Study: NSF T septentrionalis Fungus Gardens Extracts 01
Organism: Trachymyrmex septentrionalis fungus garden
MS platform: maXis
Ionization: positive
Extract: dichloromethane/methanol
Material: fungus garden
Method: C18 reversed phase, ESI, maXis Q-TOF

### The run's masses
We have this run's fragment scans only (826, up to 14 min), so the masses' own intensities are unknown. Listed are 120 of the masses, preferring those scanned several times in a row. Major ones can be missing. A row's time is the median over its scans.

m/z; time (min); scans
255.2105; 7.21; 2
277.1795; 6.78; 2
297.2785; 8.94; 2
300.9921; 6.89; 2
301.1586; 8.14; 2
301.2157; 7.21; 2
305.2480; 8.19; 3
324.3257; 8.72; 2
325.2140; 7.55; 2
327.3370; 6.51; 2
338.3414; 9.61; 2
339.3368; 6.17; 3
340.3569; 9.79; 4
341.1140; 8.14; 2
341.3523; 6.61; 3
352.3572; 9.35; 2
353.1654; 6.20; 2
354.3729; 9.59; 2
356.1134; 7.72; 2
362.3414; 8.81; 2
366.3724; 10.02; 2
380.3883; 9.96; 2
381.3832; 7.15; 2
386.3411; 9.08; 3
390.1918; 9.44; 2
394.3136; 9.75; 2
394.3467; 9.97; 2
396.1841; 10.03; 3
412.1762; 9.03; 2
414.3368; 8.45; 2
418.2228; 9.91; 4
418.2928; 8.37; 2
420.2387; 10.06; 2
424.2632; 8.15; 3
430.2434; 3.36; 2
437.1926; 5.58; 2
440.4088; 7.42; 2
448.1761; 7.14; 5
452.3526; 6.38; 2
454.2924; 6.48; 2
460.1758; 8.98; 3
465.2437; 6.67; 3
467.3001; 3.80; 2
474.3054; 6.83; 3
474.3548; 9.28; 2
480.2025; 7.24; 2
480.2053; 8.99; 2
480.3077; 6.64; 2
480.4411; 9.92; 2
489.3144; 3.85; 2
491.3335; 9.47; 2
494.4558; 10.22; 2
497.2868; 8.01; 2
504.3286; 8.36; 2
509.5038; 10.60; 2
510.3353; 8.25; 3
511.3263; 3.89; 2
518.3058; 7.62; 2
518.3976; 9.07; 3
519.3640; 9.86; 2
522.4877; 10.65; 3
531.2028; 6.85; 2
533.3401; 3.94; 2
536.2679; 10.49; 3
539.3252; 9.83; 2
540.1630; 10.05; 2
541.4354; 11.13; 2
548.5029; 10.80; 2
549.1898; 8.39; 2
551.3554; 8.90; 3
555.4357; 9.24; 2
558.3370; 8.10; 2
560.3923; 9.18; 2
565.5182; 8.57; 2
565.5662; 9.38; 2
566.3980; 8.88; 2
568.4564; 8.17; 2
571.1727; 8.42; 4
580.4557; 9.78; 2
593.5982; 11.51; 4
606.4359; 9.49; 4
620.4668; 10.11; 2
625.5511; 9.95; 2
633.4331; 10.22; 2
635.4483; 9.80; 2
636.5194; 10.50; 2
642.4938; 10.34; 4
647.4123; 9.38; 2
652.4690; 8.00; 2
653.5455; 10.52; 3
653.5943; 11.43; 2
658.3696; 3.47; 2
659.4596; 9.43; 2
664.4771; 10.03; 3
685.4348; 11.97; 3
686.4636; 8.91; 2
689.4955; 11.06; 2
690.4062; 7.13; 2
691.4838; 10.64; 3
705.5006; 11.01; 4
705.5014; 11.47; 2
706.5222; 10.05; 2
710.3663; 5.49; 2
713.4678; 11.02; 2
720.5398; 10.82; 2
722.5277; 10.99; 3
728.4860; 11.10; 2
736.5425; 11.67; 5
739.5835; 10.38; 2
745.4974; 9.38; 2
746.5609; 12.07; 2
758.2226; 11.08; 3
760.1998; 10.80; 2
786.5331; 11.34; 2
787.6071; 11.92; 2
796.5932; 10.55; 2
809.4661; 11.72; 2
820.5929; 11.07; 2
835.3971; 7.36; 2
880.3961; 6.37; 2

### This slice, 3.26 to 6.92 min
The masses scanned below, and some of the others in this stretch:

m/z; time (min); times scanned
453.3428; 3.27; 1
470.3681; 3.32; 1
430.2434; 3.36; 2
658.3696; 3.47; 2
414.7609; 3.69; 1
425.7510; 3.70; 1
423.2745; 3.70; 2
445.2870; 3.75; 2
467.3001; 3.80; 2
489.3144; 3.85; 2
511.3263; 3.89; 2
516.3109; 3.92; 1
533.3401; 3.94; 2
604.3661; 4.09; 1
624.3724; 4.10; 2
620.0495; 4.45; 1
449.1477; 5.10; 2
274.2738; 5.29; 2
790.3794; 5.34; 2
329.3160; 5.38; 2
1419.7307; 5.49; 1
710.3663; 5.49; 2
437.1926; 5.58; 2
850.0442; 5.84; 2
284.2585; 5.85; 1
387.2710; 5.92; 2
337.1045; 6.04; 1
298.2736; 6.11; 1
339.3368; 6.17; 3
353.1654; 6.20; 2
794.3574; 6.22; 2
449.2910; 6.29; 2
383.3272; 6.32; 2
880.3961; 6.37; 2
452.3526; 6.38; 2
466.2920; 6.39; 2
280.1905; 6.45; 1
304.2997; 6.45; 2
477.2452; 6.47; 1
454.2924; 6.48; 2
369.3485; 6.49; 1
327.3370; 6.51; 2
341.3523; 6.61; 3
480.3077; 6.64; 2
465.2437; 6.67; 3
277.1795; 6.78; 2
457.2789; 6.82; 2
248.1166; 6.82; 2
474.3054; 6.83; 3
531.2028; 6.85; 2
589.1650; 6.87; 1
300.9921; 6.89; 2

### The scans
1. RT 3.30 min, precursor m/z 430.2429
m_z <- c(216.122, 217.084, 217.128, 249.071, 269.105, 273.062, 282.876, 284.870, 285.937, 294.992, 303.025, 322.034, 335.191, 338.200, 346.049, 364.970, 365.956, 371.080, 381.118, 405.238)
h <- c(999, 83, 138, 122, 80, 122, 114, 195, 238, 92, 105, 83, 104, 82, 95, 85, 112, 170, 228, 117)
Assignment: Tentative composition C21H36NO8+. A better scan would help confirm this. Some main peaks are unassigned, so the spectrum may be mixed.

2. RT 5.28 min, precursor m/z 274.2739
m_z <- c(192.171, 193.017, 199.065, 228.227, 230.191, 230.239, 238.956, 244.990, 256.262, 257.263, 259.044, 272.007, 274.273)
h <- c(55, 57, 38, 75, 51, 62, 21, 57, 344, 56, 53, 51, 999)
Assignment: Tentative composition C16H36NO2+.

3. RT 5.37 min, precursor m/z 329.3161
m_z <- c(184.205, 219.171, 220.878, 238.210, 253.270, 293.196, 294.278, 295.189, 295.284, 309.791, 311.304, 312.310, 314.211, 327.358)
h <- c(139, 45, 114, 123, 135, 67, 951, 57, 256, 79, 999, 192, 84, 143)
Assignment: Composition C19H41N2O2+; not identified further. Estimated probability 0.93.
Peaks:
  184.205 = C12H26N+
  294.278 = C19H36NO+ (loss of H2O + NH3)
  311.304 = C19H39N2O+ (loss of H2O)

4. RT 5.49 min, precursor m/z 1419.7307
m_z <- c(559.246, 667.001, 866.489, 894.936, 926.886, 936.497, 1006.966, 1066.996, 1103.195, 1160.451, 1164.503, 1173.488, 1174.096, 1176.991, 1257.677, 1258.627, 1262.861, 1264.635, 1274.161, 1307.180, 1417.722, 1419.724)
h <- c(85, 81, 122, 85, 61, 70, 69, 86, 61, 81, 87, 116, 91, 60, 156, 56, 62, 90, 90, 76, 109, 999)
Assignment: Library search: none. No formula scored well. Mass differences fit C6H10O5 to 1257.677.

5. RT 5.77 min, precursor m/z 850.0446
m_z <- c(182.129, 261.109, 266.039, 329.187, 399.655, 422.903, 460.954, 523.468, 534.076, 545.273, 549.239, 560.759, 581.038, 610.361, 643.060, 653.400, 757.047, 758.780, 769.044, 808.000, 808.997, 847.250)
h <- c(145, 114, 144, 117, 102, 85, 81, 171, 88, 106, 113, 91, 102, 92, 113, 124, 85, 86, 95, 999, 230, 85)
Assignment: Tentative composition C36H25KN7O10S3+.

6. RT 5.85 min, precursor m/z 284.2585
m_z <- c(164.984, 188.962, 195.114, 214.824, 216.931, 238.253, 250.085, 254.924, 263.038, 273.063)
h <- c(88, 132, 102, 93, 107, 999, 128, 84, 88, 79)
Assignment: Composition C17H34NO2+; not identified further. Estimated probability 0.94.
Peaks:
  238.253 = C16H32N+ (loss of CH2O2)

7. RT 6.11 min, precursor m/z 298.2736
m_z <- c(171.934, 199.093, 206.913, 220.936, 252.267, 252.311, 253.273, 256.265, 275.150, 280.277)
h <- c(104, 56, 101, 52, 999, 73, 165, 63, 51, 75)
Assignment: Composition C18H36NO2+; not identified further. Estimated probability 0.98.
Peaks:
  252.267 = C17H34N+ (loss of CH2O2)

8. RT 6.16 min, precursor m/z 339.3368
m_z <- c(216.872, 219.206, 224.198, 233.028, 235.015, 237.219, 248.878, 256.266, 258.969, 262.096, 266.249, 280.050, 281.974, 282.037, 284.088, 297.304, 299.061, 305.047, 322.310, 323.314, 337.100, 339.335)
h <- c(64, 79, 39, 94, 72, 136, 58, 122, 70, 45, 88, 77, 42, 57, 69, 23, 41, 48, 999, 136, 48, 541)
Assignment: A weak lead: FA 18:1 amide of 1,3-diaminopropane, C21H42N2O, [M+H]+. A better scan would help confirm this. Estimated probability 0.50.
Peaks:
  266.249 = C17H32NO+ (loss of C4H11N)
  322.310 = C21H40NO+ (loss of NH3)
  339.335 = C21H43N2O+ (precursor)

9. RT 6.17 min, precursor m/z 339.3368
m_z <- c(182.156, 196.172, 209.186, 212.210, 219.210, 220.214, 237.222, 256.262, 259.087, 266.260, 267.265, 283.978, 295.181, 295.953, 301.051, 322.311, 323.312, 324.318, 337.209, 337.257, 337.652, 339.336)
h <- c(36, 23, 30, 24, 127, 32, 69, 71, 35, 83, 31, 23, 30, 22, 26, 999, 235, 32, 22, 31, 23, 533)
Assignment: Ion C21H43N2O+, likely [M+H]+ of C21H42N2O; structure open. Estimated probability 0.93.
Peaks:
  237.222 = C16H29O+
  256.262 = C16H34NO+ (loss of C5H9N)
  322.311 = C21H40NO+ (loss of NH3)
  339.336 = C21H43N2O+ (precursor)

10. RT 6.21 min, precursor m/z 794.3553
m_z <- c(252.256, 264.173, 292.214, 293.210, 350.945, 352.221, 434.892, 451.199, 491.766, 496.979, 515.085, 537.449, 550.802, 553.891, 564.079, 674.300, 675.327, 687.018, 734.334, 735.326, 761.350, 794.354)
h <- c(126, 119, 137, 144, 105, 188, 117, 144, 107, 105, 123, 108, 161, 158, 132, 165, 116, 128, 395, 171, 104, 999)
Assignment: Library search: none. No formula scored well. Mass differences fit C2H4O2 to 734.334.

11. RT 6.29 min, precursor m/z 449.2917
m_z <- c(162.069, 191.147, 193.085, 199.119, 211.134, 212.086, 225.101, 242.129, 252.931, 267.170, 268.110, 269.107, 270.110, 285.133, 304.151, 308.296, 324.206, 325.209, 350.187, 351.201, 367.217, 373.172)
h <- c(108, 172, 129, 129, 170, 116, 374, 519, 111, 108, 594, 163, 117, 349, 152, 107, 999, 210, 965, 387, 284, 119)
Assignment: [M+H]+ of C27H36N4O2; best candidate, uncertain: O=C(Nc1ccc(Cc2ccc(NC(=O)NC3CCCCC3)cc2)cc1)NC1CCCCC1. A better scan would help confirm this. Estimated probability 0.52.
Chance of each structure for C27H36N4O2 [M+H]+:
  O=C(Nc1ccc(Cc2ccc(NC(=O)NC3CCCCC3)cc2)cc1)NC1CCCCC1 (52%)
  none of these (48%)
Peaks:
  193.085 = C9H11N3O2+•
  199.119 = C8H15N4O2+
  225.101 = C14H13N2O+
  242.129 = C14H16N3O+
  270.110 = C14H14N4O2+•
  324.206 = C20H26N3O+
  350.187 = C21H24N3O2+ (loss of C6H13N)
  367.217 = C26H27N2+

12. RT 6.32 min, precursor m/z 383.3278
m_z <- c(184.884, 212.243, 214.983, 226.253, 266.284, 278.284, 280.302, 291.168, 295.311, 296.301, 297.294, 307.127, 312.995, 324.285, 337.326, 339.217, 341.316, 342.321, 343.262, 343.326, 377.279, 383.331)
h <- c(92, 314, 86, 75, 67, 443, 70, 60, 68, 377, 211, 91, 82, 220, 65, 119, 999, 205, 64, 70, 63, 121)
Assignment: Tentative composition C22H43N2O3+. A better scan would help confirm this.

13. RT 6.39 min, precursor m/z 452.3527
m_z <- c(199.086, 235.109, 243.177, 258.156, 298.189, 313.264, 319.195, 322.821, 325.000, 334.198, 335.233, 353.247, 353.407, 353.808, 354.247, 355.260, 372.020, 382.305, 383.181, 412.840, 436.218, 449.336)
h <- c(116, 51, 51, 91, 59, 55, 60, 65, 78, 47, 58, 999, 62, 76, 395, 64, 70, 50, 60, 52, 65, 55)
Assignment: Tentative composition C30H46NO2+. A better scan would help confirm this. Estimated probability 0.76.
Peaks:
  353.247 = C24H33O2+ (loss of C6H13N)

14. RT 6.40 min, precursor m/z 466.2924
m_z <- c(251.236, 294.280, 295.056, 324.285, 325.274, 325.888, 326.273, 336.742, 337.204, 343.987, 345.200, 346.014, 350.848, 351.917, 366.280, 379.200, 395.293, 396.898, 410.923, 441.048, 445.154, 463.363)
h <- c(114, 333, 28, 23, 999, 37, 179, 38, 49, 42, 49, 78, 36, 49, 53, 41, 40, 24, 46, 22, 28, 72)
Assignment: [M+H]+ of LPE 17:1, C22H44NO7P (rule-based lipid annotation).
Peaks:
  251.236 = C17H31O+
  294.280 = C19H36NO+
  325.274 = C20H37O3+

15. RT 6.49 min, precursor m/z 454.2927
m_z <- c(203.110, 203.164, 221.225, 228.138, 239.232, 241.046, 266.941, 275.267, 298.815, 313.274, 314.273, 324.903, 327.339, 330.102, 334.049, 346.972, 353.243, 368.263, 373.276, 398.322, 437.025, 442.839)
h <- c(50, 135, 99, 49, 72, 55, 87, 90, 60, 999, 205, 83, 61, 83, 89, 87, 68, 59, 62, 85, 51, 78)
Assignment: [M+H]+ of LPE 16:0, C21H44NO7P (rule-based lipid annotation).
Peaks:
  203.164 = C11H23O3+
  228.138 = C15H18NO+
  313.274 = C19H37O3+

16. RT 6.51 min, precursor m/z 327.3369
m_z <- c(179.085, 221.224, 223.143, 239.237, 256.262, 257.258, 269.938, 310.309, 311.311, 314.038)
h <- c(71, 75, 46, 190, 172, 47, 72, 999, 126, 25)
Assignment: Ion C20H43N2O+, likely [M+H]+ of C20H42N2O; structure open. Estimated probability 0.97. Class: Fatty Acyls.
Peaks:
  239.237 = C16H31O+ (loss of C4H12N2)
  256.262 = C16H34NO+ (loss of C4H9N)
  257.258 = C15H33N2O+ (loss of C5H10)
  310.309 = C20H40NO+ (loss of NH3)

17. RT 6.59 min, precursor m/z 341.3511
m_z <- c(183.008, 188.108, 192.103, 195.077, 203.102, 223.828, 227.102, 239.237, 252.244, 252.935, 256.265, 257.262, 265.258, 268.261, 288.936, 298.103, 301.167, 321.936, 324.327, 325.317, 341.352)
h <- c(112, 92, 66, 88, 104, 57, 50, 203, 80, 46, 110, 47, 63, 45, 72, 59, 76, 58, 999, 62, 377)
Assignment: Ion C21H45N2O+, likely [M+H]+ of C21H44N2O; structure open. Estimated probability 0.74.
Chance of each structure for C21H44N2O [M+H]+:
  N-(3-aminopropyl)octadecanamide, CCCCCCCCCCCCCCCCCC(=O)NCCCN (17%)
  none of these (83%)
Peaks:
  239.237 = C16H31O+
  324.327 = C21H42NO+ (loss of NH3)
  341.352 = C21H45N2O+ (precursor)

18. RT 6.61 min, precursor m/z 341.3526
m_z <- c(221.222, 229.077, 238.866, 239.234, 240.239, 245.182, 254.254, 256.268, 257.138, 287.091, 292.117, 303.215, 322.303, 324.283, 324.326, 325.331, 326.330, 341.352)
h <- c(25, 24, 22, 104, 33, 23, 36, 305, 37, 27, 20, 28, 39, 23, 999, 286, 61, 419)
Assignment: Tentative composition C21H45N2O+. A better scan would help confirm this. Estimated probability 0.73.
Chance of each structure for C21H44N2O [M+H]+:
  N-(3-aminopropyl)octadecanamide, CCCCCCCCCCCCCCCCCC(=O)NCCCN (11%)
  none of these (89%)
Peaks:
  324.326 = C21H42NO+ (loss of NH3)
  341.352 = C21H45N2O+ (precursor)

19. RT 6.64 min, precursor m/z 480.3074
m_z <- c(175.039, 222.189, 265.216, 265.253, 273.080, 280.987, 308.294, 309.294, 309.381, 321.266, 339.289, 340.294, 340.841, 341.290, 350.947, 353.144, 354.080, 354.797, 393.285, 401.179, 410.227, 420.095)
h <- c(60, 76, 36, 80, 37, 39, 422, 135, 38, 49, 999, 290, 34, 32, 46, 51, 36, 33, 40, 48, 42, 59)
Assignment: lysophosphatidylethanolamine; LPE 18:1; C23H46NO7P; [M+H]+.
Peaks:
  175.039 = C10H7O3+
  265.253 = C18H33O+
  308.294 = C20H38NO+
  339.289 = C21H39O3+

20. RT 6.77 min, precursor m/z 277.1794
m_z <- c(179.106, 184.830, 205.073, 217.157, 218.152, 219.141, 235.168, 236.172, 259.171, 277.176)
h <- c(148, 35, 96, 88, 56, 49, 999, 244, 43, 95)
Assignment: Ion C17H25O3+, likely [M+H]+ of C17H24O3; structure open. A better scan would help confirm this. Estimated probability 0.84.
Chance of each structure for C17H24O3 [M+H]+:
  (2,6-ditert-butyl-4-formylphenyl) acetate, CC(=O)Oc1c(C(C)(C)C)cc(C=O)cc1C(C)(C)C (10%)
  none of these (90%)
Peaks:
  179.106 = C11H15O2+ (loss of C6H10O)
  235.168 = C15H23O2+ (loss of C2H2O)

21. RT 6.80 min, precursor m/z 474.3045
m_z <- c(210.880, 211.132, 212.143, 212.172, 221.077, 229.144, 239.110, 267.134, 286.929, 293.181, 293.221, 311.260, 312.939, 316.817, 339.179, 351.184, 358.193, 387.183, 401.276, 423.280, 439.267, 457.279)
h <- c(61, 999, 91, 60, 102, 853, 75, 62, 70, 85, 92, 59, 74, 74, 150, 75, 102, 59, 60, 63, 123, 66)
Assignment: Tentative composition C24H44NO8+.

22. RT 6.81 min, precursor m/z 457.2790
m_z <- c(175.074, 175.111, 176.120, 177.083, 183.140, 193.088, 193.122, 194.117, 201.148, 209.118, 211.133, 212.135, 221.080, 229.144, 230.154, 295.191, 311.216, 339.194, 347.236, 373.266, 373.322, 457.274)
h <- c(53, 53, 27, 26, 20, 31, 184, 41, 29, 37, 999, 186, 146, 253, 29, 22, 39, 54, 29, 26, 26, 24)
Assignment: Composition C24H41O8+; not identified further. A better scan would help confirm this. Estimated probability 0.93.
Peaks:
  175.074 = C11H11O2+
  175.111 = C12H15O+
  193.122 = C12H17O2+
  211.133 = C12H19O3+
  339.194 = C22H27O3+
  457.274 = C24H41O8+ (precursor)

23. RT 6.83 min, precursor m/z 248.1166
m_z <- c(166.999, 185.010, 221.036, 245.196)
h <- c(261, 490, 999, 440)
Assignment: Tentative composition C10H19ClN3O2+. A better scan would help confirm this. Some main peaks are unassigned, so the spectrum may be mixed.

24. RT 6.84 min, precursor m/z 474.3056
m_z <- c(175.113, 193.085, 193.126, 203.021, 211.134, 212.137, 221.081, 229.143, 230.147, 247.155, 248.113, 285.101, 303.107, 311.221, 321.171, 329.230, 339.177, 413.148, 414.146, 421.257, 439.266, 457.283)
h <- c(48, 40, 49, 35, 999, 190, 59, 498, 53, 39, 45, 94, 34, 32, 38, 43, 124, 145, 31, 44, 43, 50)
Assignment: Ion C24H44NO8+, likely [M+NH4]+ of C24H40O8; structure open. Estimated probability 0.97.
Peaks:
  193.085 = C11H13O3+
  211.134 = C12H19O3+
  221.081 = C12H13O4+
  229.143 = C12H21O4+
  248.113 = C10H18NO6+
  329.230 = C18H33O5+
  421.257 = C24H37O6+ (loss of 2 H2O + NH3)

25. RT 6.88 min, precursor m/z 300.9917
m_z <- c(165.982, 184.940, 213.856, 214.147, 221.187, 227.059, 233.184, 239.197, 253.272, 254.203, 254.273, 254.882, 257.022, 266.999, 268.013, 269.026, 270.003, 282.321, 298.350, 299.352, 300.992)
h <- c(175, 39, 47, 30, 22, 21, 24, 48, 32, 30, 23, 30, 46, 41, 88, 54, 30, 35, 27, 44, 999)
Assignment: Composition C14H9N2S3+; not identified further. A better scan would help confirm this.

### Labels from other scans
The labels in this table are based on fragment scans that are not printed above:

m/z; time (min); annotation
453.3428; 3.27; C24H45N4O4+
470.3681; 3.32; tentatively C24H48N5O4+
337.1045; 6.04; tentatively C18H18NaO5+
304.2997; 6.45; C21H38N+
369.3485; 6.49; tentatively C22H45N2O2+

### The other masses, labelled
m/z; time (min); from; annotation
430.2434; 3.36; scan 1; tentatively C21H36NO8+ (the spectrum may be mixed)
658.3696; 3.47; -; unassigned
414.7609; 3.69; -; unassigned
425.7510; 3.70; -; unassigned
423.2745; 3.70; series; likely an ethoxylated polymer, one of a series 44.026 Da apart in neutral mass
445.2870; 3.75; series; likely an ethoxylated polymer, one of a series 44.026 Da apart in neutral mass
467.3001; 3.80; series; likely an ethoxylated polymer, one of a series 44.026 Da apart in neutral mass
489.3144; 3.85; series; likely an ethoxylated polymer, one of a series 44.026 Da apart in neutral mass
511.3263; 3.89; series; likely an ethoxylated polymer, one of a series 44.026 Da apart in neutral mass
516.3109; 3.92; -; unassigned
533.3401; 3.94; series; likely an ethoxylated polymer, one of a series 44.026 Da apart in neutral mass
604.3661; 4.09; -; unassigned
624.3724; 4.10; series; likely an ethoxylated polymer, one of a series 44.026 Da apart in neutral mass
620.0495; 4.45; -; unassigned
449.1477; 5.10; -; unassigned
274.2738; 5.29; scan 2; tentatively C16H36NO2+
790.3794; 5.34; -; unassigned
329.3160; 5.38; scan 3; C19H41N2O2+
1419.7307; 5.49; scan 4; unassigned
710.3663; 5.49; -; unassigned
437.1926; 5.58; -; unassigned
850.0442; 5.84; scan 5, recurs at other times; tentatively C36H25KN7O10S3+ (perhaps background, or a peak's tail)
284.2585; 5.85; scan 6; C17H34NO2+
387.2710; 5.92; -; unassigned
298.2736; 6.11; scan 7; C18H36NO2+
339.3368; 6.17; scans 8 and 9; tentatively FA 18:1 amide of 1,3-diaminopropane, C21H42N2O [M+H]+
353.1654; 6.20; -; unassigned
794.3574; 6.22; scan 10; unassigned
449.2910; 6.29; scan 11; tentatively O=C(Nc1ccc(Cc2ccc(NC(=O)NC3CCCCC3)cc2)cc1)NC1CCCCC1, C27H36N4O2 [M+H]+, usually a lab contaminant
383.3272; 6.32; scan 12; tentatively C22H43N2O3+
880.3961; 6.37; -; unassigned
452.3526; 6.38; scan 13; tentatively C30H46NO2+
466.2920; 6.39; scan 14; LPE 17:1, C22H44NO7P [M+H]+
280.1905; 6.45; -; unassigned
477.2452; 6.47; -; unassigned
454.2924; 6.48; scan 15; LPE 16:0, C21H44NO7P [M+H]+
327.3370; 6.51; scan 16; probably C20H42N2O [M+H]+
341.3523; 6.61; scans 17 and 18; probably C21H44N2O [M+H]+
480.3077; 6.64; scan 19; LPE 18:1, C23H46NO7P [M+H]+
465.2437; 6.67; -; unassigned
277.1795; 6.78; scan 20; probably C17H24O3 [M+H]+
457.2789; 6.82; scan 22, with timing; probably [M+H]+ of the molecule that gives 474.3054 (C24H40O8)
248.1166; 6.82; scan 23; tentatively C10H19ClN3O2+ (the spectrum may be mixed)
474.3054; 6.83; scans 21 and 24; probably C24H40O8 [M+NH4]+
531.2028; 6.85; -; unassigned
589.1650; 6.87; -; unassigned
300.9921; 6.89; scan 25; probably C14H9N2S3+

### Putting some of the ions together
- At 6.83 min, 2 masses probably come from one molecule, C24H40O8: 474.3054 [M+NH4]+ and 457.2789 [M+H]+.